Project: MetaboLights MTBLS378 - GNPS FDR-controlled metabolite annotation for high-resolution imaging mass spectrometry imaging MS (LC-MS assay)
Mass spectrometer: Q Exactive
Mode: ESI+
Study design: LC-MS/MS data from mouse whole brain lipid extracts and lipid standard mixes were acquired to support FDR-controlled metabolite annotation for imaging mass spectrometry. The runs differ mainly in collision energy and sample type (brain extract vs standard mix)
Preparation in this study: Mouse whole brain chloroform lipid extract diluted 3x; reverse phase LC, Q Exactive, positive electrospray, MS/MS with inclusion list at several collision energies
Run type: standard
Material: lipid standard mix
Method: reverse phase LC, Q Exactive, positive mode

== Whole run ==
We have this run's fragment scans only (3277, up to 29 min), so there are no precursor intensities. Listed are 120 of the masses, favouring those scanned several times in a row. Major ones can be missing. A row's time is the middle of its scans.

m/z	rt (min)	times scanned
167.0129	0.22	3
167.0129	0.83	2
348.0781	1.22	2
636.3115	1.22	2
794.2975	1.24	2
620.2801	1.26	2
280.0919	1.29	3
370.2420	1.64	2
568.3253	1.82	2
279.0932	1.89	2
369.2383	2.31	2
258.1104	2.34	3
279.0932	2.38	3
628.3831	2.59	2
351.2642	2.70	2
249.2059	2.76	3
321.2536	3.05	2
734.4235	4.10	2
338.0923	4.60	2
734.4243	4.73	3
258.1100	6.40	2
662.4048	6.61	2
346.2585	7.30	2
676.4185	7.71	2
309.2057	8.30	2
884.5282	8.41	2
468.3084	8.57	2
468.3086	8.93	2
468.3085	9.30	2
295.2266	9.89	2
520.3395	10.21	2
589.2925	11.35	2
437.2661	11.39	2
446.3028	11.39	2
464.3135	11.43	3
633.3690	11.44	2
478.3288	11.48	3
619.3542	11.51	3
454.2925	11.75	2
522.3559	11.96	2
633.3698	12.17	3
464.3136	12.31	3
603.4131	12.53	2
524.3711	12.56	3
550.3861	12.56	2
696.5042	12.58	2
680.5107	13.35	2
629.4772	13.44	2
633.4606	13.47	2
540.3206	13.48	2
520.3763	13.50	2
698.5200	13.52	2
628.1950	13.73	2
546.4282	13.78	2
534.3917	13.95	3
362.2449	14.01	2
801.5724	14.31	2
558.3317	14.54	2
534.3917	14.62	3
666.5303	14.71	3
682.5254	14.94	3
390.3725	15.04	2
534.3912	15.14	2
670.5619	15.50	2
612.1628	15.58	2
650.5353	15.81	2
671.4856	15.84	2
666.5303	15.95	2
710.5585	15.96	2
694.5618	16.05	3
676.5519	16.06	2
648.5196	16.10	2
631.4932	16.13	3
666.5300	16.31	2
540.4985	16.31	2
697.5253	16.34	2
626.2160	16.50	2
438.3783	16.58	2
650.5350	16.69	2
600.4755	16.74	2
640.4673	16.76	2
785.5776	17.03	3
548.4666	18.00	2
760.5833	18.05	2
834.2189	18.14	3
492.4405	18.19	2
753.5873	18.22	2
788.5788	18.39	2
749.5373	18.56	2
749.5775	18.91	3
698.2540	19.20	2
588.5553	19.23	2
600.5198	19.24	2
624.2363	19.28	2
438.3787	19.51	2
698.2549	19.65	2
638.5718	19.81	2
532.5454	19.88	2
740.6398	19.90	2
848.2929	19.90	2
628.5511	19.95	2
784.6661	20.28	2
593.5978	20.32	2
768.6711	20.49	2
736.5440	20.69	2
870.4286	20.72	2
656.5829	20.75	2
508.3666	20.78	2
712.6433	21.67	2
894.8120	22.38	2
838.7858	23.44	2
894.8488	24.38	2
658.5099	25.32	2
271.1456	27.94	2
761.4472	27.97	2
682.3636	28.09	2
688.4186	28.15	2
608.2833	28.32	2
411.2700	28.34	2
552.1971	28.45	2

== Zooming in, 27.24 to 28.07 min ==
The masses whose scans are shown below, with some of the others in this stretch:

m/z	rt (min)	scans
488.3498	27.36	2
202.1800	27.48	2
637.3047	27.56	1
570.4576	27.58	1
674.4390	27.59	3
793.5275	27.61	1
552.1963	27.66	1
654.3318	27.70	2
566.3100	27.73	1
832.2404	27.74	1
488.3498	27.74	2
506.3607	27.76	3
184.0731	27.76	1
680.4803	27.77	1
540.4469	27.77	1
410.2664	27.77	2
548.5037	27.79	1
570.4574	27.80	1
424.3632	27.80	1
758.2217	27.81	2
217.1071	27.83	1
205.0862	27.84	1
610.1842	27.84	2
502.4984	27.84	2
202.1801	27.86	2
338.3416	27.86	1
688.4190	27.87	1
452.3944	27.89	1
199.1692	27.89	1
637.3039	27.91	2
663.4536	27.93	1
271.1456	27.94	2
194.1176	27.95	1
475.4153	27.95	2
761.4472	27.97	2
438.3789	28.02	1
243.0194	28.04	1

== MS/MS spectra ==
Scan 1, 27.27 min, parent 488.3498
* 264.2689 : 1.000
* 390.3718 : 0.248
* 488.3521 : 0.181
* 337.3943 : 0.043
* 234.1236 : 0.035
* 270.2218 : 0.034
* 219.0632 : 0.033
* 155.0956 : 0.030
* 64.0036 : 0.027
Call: Tentatively the lipid CerP 26:1;O2 (C26H52NO6P, [M+H-H2O]+).
Peaks:
  488.3521 = C26H51NO5P+ precursor
  264.2689 = C18H34N+

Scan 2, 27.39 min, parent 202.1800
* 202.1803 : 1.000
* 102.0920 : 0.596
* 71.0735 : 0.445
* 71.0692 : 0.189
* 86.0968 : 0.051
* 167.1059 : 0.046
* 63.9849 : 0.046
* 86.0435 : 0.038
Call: C11H24NO2+; most likely C11H23NO2 as [M+H]+. No structure assigned.
Peaks:
  202.1803 = C11H24NO2+ precursor
  102.0920 = C5H12NO+ (C6H12O lost)
  86.0968 = C5H12N+ (C6H12O2 lost)

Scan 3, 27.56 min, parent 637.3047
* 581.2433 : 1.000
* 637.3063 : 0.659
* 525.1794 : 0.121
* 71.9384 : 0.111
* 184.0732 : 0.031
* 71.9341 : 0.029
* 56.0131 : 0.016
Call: Tentative composition C33H51O8P2+. This ion alone may not settle the call.
Peaks:
  637.3063 = C33H51O8P2+ precursor
  581.2433 = C29H43O8P2+ (C4H8 lost)

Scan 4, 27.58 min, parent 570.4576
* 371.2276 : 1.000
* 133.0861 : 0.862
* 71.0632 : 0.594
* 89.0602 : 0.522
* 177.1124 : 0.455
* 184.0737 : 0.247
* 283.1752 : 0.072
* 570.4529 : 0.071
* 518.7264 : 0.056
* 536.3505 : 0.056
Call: C29H64NO9+; most likely C29H60O9 as [M+NH4]+. No structure assigned.
Peaks:
  570.4529 = C29H64NO9+ precursor
  371.2276 = C16H35O9+ (C13H29N lost)
  283.1752 = C12H27O7+
  177.1124 = C8H17O4+
  133.0861 = C6H13O3+
  89.0602 = C4H9O2+
Chance of each structure for C29H60O9 [M+NH4]+:
  CCCCCCCCCCCC(C)OCCOCCOCCOCCOCCOCCOCCOCCO (0.23)
  CCCCCCCCCCCCCOCCOCCOCCOCCOCCOCCOCCOCCO (0.06)
  CCCCCCC(CCCCCC)OCCOCCOCCOCCOCCOCCOCCOCCO (in silico) (0.03)
  none of these (0.68)

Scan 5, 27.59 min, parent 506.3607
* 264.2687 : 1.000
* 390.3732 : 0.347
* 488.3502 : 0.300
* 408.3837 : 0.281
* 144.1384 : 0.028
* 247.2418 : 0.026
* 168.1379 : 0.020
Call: Likely the lipid CerP 26:1;O2 (C26H52NO6P, [M+H]+).
Peaks:
  488.3502 = C26H51NO5P+ (H2O lost)
  408.3837 = C26H50NO2+ (H3PO4 lost)
  264.2687 = C18H34N+

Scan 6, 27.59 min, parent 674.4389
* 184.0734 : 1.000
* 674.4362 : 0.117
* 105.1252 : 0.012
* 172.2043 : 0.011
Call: Likely the lipid PS O-29:3 (C35H64NO9P, [M+H]+).

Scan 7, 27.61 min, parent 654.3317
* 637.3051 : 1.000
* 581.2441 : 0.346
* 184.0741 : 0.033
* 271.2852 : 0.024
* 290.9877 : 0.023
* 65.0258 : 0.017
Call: [M+NH4]+ of C33H50O8P2; best candidate, uncertain: CC(C)(C)c1ccc(OP2(=O)OCC3(CO2)COP(=O)(Oc2ccc(C(C)(C)C)cc2C(C)(C)C)OC3)c(C(C)(C)C)c1. This scan alone may not settle the call.
Peaks:
  637.3051 = C33H51O8P2+ (NH3 lost)
  581.2441 = C29H43O8P2+ (C4H11N lost)
Chance of each structure for C33H50O8P2 [M+NH4]+:
  CC(C)(C)c1ccc(OP2(=O)OCC3(CO2)COP(=O)(Oc2ccc(C(C)(C)C)cc2C(C)(C)C)OC3)c(C(C)(C)C)c1 (0.55)
  none of these (0.45)

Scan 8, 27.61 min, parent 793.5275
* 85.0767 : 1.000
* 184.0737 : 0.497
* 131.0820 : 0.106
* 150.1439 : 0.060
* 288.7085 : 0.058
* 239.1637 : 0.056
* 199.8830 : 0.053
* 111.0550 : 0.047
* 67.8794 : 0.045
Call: Low-mass fragments fit 131.0820 C5H11N2O2+, 85.0767 C4H9N2+. No formula scored well. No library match.

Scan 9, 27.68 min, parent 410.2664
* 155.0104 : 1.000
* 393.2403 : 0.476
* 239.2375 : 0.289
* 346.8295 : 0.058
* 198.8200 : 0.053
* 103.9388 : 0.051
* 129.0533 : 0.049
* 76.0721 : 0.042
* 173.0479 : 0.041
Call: Precursor loses NH3 to 393.2403. Tentative formulas, best first: C19H41NO6P+, score 0.68. Assuming C19H41NO6P+: assigned product ions: 393.2403 C19H38O6P+, 239.2375 C16H31O+, 155.0104 C3H8O5P+. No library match.

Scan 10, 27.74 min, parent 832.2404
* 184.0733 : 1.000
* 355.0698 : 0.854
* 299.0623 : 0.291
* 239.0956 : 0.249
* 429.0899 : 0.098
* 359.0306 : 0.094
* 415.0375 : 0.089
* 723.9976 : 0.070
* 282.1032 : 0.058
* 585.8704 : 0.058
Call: Likely siloxane background ion.

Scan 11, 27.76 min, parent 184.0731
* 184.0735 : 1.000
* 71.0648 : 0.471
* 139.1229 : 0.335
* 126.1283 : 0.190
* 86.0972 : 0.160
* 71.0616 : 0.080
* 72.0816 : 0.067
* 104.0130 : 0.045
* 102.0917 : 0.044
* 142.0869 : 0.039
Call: Tentative composition C5H15NO4P+. Possibly formed in the source.

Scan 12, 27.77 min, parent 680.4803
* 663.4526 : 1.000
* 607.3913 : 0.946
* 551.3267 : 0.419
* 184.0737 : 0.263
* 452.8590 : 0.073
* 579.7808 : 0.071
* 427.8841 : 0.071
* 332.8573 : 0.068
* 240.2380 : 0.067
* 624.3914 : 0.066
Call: Tentative composition C42H67NO4P+. This ion alone may not settle the call.

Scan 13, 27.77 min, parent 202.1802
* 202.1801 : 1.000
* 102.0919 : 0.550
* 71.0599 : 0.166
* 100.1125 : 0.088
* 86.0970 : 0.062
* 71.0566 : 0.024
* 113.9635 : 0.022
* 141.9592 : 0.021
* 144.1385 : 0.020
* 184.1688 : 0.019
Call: The ion is C11H24NO2+.
Peaks:
  202.1801 = C11H24NO2+ precursor
  102.0919 = C5H12NO+ (C6H12O lost)
  100.1125 = C6H14N+ (C5H10O2 lost)
  86.0970 = C5H12N+ (C6H12O2 lost)
Chance of each structure for C11H20O2 [M+NH4]+:
  Cyclohexyl isovalerate, CC(C)CC(=O)OC1CCCCC1 (0.27)
  none of these (0.73)

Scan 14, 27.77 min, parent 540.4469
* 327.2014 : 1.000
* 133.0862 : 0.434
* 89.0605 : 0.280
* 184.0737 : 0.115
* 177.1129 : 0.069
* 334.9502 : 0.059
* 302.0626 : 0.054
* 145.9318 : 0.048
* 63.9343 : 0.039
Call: Tentatively CCCCCCCCCCCCCCOCCOCCOCCOCCOCCOCCOCCO or a related isomer (C28H58O8, [M+NH4]+).
Peaks:
  327.2014 = C14H31O8+

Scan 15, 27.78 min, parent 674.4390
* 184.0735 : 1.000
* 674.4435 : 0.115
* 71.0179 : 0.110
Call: Tentatively the lipid PS O-29:3 (C35H64NO9P, [M+H]+).

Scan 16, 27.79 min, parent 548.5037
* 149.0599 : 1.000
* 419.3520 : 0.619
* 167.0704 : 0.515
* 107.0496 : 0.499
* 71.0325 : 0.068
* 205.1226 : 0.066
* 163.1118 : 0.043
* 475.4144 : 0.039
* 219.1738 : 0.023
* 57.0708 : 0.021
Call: [M+NH4]+ of C35H62O3; probably Irganox 1076, CCCCCCCCCCCCCCCCCCOC(=O)CCc1cc(C(C)(C)C)c(O)c(C(C)(C)C)c1 or a near isomer.
Peaks:
  419.3520 = C27H47O3+ (C8H19N lost)
  205.1226 = C13H17O2+
  167.0704 = C9H11O3+
  163.1118 = C11H15O+
  149.0599 = C9H9O2+
  107.0496 = C7H7O+

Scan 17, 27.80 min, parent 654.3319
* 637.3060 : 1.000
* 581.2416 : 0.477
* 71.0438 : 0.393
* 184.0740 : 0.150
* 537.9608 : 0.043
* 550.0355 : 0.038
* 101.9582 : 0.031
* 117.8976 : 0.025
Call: [M+NH4]+ of C33H50O8P2; best candidate, uncertain: CC(C)(C)c1ccc(OP2(=O)OCC3(CO2)COP(=O)(Oc2ccc(C(C)(C)C)cc2C(C)(C)C)OC3)c(C(C)(C)C)c1. This scan alone may not settle the call.
Peaks:
  637.3060 = C33H51O8P2+ (NH3 lost)
Chance of each structure for C33H50O8P2 [M+NH4]+:
  CC(C)(C)c1ccc(OP2(=O)OCC3(CO2)COP(=O)(Oc2ccc(C(C)(C)C)cc2C(C)(C)C)OC3)c(C(C)(C)C)c1 (0.58)
  none of these (0.42)

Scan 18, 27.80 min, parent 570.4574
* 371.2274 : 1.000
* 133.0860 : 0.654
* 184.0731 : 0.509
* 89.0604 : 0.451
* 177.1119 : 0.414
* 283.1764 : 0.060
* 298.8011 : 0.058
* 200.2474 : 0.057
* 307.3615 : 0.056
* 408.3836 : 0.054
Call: Low-mass fragments fit 133.0860 C6H13O3+, 89.0604 C4H9O2+. Possible markers: 133.0860 (polyethylene glycol unit), 89.0604 (polyethylene glycol unit). No formula scored well. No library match.

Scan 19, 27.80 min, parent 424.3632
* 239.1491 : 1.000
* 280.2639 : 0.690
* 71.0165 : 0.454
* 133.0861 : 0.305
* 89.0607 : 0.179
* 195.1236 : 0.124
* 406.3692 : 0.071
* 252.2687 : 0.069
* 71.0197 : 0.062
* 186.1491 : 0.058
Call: Tentative composition C22H50NO6+. The call may need more than this one scan.
Peaks:
  239.1491 = C10H23O6+ (C12H27N lost)
  195.1236 = C8H19O5+
  186.1491 = C10H20NO2+
Chance of each structure for C22H46O6 [M+NH4]+:
  Laureth-5, CCCCCCCCCCCCOCCOCCOCCOCCOCCO (0.11)
  CCCCCCCCCCC(C)OCCOCCOCCOCCOCCO (0.09)
  CCCCCCCCCC(CC)OCCOCCOCCOCCOCCO (0.05)
  none of these (0.75)

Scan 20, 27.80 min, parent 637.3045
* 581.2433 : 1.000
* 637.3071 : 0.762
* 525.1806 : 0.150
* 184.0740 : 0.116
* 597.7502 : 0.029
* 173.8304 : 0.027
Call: Tentative composition C33H51O8P2+. This ion alone may not settle the call.
Peaks:
  637.3071 = C33H51O8P2+ precursor
  581.2433 = C29H43O8P2+ (C4H8 lost)
  525.1806 = C25H35O8P2+ (C8H16 lost)

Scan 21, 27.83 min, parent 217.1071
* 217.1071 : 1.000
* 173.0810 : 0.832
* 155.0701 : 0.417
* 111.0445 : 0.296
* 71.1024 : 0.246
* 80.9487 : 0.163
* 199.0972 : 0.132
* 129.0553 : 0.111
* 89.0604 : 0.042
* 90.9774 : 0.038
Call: C10H17O5+; most likely C10H16O5 as [M+H]+. No structure assigned. This scan alone may not settle the call.
Peaks:
  217.1071 = C10H17O5+ precursor
  199.0972 = C10H15O4+ (H2O lost)
  173.0810 = C8H13O4+ (C2H4O lost)
  155.0701 = C8H11O3+ (C2H6O2 lost)
  129.0553 = C6H9O3+ (C4H8O2 lost)
  111.0445 = C6H7O2+ (C4H10O3 lost)
  89.0604 = C4H9O2+ (C6H8O3 lost)
Chance of each structure:
  Lactone G (AA-DEG), O=C1CCCCC(=O)OCCOCCO1 as [M+H]+ (0.23)
  bis(2-hydroxyethyl) hexanedioate, O=C(CCCCC(=O)OCCO)OCCO as [M+H-H2O]+ (0.04)
  none of these (0.73)

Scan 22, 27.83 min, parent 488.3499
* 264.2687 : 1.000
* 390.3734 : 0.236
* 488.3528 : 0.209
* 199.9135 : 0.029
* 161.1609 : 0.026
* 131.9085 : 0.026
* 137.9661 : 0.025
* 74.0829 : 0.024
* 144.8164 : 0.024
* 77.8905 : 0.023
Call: Tentatively the lipid CerP 26:1;O2 (C26H52NO6P, [M+H-H2O]+).
Peaks:
  488.3528 = C26H51NO5P+ precursor
  390.3734 = C26H48NO+ (H3PO4 lost)
  264.2687 = C18H34N+

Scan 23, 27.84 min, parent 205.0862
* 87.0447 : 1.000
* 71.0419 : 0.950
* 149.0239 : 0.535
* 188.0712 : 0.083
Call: C12H13O3+; most likely C12H12O3 as [M+H]+. No structure assigned.
Peaks:
  149.0239 = C8H5O3+ (C4H8 lost)
  87.0447 = C4H7O2+ (C8H6O lost)
Chance of each structure for C12H14O4 [M+H-H2O]+:
  Monobutyl phthalate, CCCCOC(=O)c1ccccc1C(=O)O (0.10)
  none of these (0.90)

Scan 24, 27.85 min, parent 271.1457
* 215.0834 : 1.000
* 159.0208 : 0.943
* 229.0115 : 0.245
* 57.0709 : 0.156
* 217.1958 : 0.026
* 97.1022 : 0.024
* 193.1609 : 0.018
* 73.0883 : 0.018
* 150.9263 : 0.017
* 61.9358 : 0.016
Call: C14H24O3P+; most likely C14H23O3P as [M+H]+. No structure assigned.
Peaks:
  215.0834 = C10H16O3P+ (C4H8 lost)
  159.0208 = C6H8O3P+ (C8H16 lost)
  57.0709 = C4H9+
Chance of each structure for C14H23O3P [M+H]+:
  (2,4-ditert-butylphenyl) dihydrogen phosphite, CC(C)(C)c1ccc(OP(O)O)c(C(C)(C)C)c1 (0.19)
  none of these (0.81)

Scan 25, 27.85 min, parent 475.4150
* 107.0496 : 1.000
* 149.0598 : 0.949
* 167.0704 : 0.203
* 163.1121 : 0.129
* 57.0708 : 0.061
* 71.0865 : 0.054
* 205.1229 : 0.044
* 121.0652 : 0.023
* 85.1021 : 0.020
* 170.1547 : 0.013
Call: [M+H]+ of C31H54O3; probably octadecyl 3-(3-tert-butyl-4-hydroxyphenyl)propanoate, CCCCCCCCCCCCCCCCCCOC(=O)CCc1ccc(O)c(C(C)(C)C)c1 or a near isomer.
Peaks:
  205.1229 = C13H17O2+
  167.0704 = C9H11O3+
  163.1121 = C11H15O+
  149.0598 = C9H9O2+
  107.0496 = C7H7O+
  71.0865 = C5H11+
  57.0708 = C4H9+

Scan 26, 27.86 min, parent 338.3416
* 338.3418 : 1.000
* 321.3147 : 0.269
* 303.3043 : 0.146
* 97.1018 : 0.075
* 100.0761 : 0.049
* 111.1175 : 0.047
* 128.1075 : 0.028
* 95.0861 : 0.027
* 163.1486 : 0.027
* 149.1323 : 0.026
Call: The ion is C22H44NO+.
Peaks:
  338.3418 = C22H44NO+ precursor
  303.3043 = C22H39+ (H2O + NH3 lost)
  163.1486 = C12H19+
  149.1323 = C11H17+
  128.1075 = C7H14NO+
  111.1175 = C8H15+
  100.0761 = C5H10NO+
  97.1018 = C7H13+
  95.0861 = C7H11+

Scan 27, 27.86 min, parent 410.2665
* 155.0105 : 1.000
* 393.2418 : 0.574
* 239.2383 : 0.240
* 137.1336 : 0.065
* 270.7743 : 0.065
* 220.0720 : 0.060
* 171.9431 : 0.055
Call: Precursor loses NH3 to 393.2418. Tentative formulas, best first: C19H41NO6P+, score 0.78; C24H37NNaO3+, score 0.09. Assuming C19H41NO6P+: assigned product ions: 393.2418 C19H38O6P+, 239.2383 C16H31O+, 155.0105 C3H8O5P+, 137.1336 C10H17+. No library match.

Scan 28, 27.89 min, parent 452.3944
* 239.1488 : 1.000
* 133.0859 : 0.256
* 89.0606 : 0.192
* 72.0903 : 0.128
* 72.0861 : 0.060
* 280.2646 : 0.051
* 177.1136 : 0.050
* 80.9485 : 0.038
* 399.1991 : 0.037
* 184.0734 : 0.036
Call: Tentatively CCCCCCCCCCCCCCOCCOCCOCCOCCOCCO or a related isomer (C24H50O6, [M+NH4]+).
Peaks:
  239.1488 = C10H23O6+
Chance of each structure for C24H50O6 [M+NH4]+:
  CCCCCCCCCCCCCCOCCOCCOCCOCCOCCO (0.42)
  none of these (0.58)

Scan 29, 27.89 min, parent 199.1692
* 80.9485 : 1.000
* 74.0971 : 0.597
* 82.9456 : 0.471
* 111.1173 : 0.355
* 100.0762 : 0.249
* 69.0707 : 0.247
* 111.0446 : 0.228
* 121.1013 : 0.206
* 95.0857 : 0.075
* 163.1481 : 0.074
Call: C12H23O2+; most likely C12H22O2 as [M+H]+. No structure assigned. Some main peaks are unassigned, so the spectrum may be mixed.

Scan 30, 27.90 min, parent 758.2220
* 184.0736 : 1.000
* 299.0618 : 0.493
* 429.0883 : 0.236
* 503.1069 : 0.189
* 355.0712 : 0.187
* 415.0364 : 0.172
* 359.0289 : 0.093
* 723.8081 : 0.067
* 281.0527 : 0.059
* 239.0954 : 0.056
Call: Likely siloxane background ion.

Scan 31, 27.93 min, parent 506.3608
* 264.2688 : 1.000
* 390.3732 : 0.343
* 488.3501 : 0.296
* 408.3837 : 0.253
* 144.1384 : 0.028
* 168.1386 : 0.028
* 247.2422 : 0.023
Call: Likely the lipid CerP 26:1;O2 (C26H52NO6P, [M+H]+).
Peaks:
  488.3501 = C26H51NO5P+ (H2O lost)
  408.3837 = C26H50NO2+ (H3PO4 lost)
  264.2688 = C18H34N+

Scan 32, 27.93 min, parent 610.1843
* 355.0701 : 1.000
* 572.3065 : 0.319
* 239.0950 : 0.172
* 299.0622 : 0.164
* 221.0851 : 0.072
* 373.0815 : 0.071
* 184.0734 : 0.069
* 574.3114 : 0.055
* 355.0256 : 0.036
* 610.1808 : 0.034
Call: Likely siloxane background ion.

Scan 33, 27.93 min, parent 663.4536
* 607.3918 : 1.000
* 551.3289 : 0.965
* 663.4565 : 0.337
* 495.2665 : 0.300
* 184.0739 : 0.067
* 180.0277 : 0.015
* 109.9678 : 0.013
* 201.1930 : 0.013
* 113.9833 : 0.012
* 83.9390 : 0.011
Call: [M+H]+ of C42H63O4P, probably Tris(2,4-di-tert-butylphenyl)phosphate, CC(C)(C)c1ccc(OP(=O)(Oc2ccc(C(C)(C)C)cc2C(C)(C)C)Oc2ccc(C(C)(C)C)cc2C(C)(C)C)c(C(C)(C)C)c1. Likely class: Organic phosphoric acids and derivatives.
Peaks:
  663.4565 = C42H64O4P+ precursor
  607.3918 = C38H56O4P+ (C4H8 lost)
  551.3289 = C34H48O4P+ (C8H16 lost)
  495.2665 = C30H40O4P+ (C12H24 lost)
Chance of each structure for C42H63O4P [M+H]+:
  Tris(2,4-di-tert-butylphenyl)phosphate, CC(C)(C)c1ccc(OP(=O)(Oc2ccc(C(C)(C)C)cc2C(C)(C)C)Oc2ccc(C(C)(C)C)cc2C(C)(C)C)c(C(C)(C)C)c1 (0.77)
  none of these (0.23)

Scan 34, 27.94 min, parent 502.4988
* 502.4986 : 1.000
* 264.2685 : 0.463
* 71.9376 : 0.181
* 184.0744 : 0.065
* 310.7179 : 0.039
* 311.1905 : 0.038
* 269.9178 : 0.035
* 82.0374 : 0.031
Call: Tentative composition C34H64NO+.
Peaks:
  502.4986 = C34H64NO+ precursor
  264.2685 = C18H34N+

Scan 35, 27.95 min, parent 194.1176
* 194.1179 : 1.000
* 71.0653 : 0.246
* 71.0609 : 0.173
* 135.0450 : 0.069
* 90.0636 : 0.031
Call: Tentative composition C11H16NO2+.

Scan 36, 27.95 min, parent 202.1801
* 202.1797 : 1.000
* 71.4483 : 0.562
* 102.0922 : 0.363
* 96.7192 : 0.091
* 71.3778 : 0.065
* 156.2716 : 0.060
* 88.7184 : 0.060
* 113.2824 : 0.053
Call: The ion is C11H24NO2+. This scan alone may not settle the call.

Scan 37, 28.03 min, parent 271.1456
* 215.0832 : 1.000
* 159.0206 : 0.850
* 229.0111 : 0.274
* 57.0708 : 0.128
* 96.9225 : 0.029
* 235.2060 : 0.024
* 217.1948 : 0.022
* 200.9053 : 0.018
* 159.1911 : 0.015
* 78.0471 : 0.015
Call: C14H24O3P+; most likely C14H23O3P as [M+H]+. No structure assigned.
Peaks:
  215.0832 = C10H16O3P+ (C4H8 lost)
  159.0206 = C6H8O3P+ (C8H16 lost)
  57.0708 = C4H9+
Chance of each structure for C14H23O3P [M+H]+:
  (2,4-ditert-butylphenyl) dihydrogen phosphite, CC(C)(C)c1ccc(OP(O)O)c(C(C)(C)C)c1 (0.19)
  none of these (0.81)

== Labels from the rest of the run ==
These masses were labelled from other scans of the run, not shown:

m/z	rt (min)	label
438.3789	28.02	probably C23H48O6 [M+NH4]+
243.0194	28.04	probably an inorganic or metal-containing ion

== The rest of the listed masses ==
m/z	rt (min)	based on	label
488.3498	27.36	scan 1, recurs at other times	tentatively CerP 26:1;O2, C26H52NO6P [M+H-H2O]+, often an added standard (perhaps background, or a peak's tail)
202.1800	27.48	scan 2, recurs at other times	probably C11H23NO2 [M+H]+ (perhaps background, or a peak's tail)
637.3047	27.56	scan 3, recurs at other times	tentatively C33H51O8P2+ (perhaps background, or a peak's tail)
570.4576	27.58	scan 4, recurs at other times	probably C29H60O9 [M+NH4]+ (perhaps background, or a peak's tail)
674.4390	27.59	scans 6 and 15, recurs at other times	likely PS O-29:3, C35H64NO9P [M+H]+ (perhaps background, or a peak's tail)
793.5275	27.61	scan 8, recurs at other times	not assigned (perhaps background, or a peak's tail)
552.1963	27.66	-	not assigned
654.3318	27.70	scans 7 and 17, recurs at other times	tentatively CC(C)(C)c1ccc(OP2(=O)OCC3(CO2)COP(=O)(Oc2ccc(C(C)(C)C)cc2C(C)(C)C)OC3)c(C(C)(C)C)c1, C33H50O8P2 [M+NH4]+, usually a lab contaminant (perhaps background, or a peak's tail)
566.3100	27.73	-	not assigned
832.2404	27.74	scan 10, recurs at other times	probably a siloxane background ion (perhaps background, or a peak's tail)
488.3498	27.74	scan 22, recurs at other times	tentatively CerP 26:1;O2, C26H52NO6P [M+H-H2O]+, often an added standard (perhaps background, or a peak's tail)
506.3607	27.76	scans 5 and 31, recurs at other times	likely CerP 26:1;O2, C26H52NO6P [M+H]+, often an added standard (perhaps background, or a peak's tail)
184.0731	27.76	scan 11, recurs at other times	tentatively C5H15NO4P+ (perhaps background, or a peak's tail)
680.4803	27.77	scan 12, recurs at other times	tentatively C42H67NO4P+ (perhaps background, or a peak's tail)
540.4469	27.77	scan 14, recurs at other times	tentatively CCCCCCCCCCCCCCOCCOCCOCCOCCOCCOCCOCCO or an isomer, C28H58O8 [M+NH4]+, usually a lab contaminant (perhaps background, or a peak's tail)
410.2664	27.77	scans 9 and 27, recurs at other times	not assigned (perhaps background, or a peak's tail)
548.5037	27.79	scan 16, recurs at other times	likely Irganox 1076 or an isomer, C35H62O3 [M+NH4]+, usually a lab contaminant (perhaps background, or a peak's tail)
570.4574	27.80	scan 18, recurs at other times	not assigned (perhaps background, or a peak's tail)
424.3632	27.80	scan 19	tentatively C22H50NO6+
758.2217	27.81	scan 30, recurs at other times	probably a siloxane background ion (perhaps background, or a peak's tail)
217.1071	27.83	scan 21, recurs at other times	probably C10H16O5 [M+H]+ (perhaps background, or a peak's tail)
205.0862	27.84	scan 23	probably C12H12O3 [M+H]+
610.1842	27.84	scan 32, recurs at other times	probably a siloxane background ion (perhaps background, or a peak's tail)
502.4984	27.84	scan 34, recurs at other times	tentatively C34H64NO+ (perhaps background, or a peak's tail)
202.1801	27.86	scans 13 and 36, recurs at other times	C11H24NO2+ (perhaps background, or a peak's tail)
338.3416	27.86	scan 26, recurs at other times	C22H44NO+ (perhaps background, or a peak's tail)
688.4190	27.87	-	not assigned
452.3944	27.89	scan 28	tentatively CCCCCCCCCCCCCCOCCOCCOCCOCCOCCO or an isomer, C24H50O6 [M+NH4]+, usually a lab contaminant
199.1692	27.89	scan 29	probably C12H22O2 [M+H]+ (the spectrum may be mixed)
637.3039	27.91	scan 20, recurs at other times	tentatively C33H51O8P2+ (perhaps background, or a peak's tail)
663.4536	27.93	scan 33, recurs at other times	likely Tris(2,4-di-tert-butylphenyl)phosphate, C42H63O4P [M+H]+, usually a lab contaminant (perhaps background, or a peak's tail)
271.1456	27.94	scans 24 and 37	probably C14H23O3P [M+H]+
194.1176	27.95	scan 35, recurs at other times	tentatively C11H16NO2+ (perhaps background, or a peak's tail)
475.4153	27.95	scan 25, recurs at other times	likely octadecyl 3-(3-tert-butyl-4-hydroxyphenyl)propanoate or an isomer, C31H54O3 [M+H]+, usually a lab contaminant (perhaps background, or a peak's tail)
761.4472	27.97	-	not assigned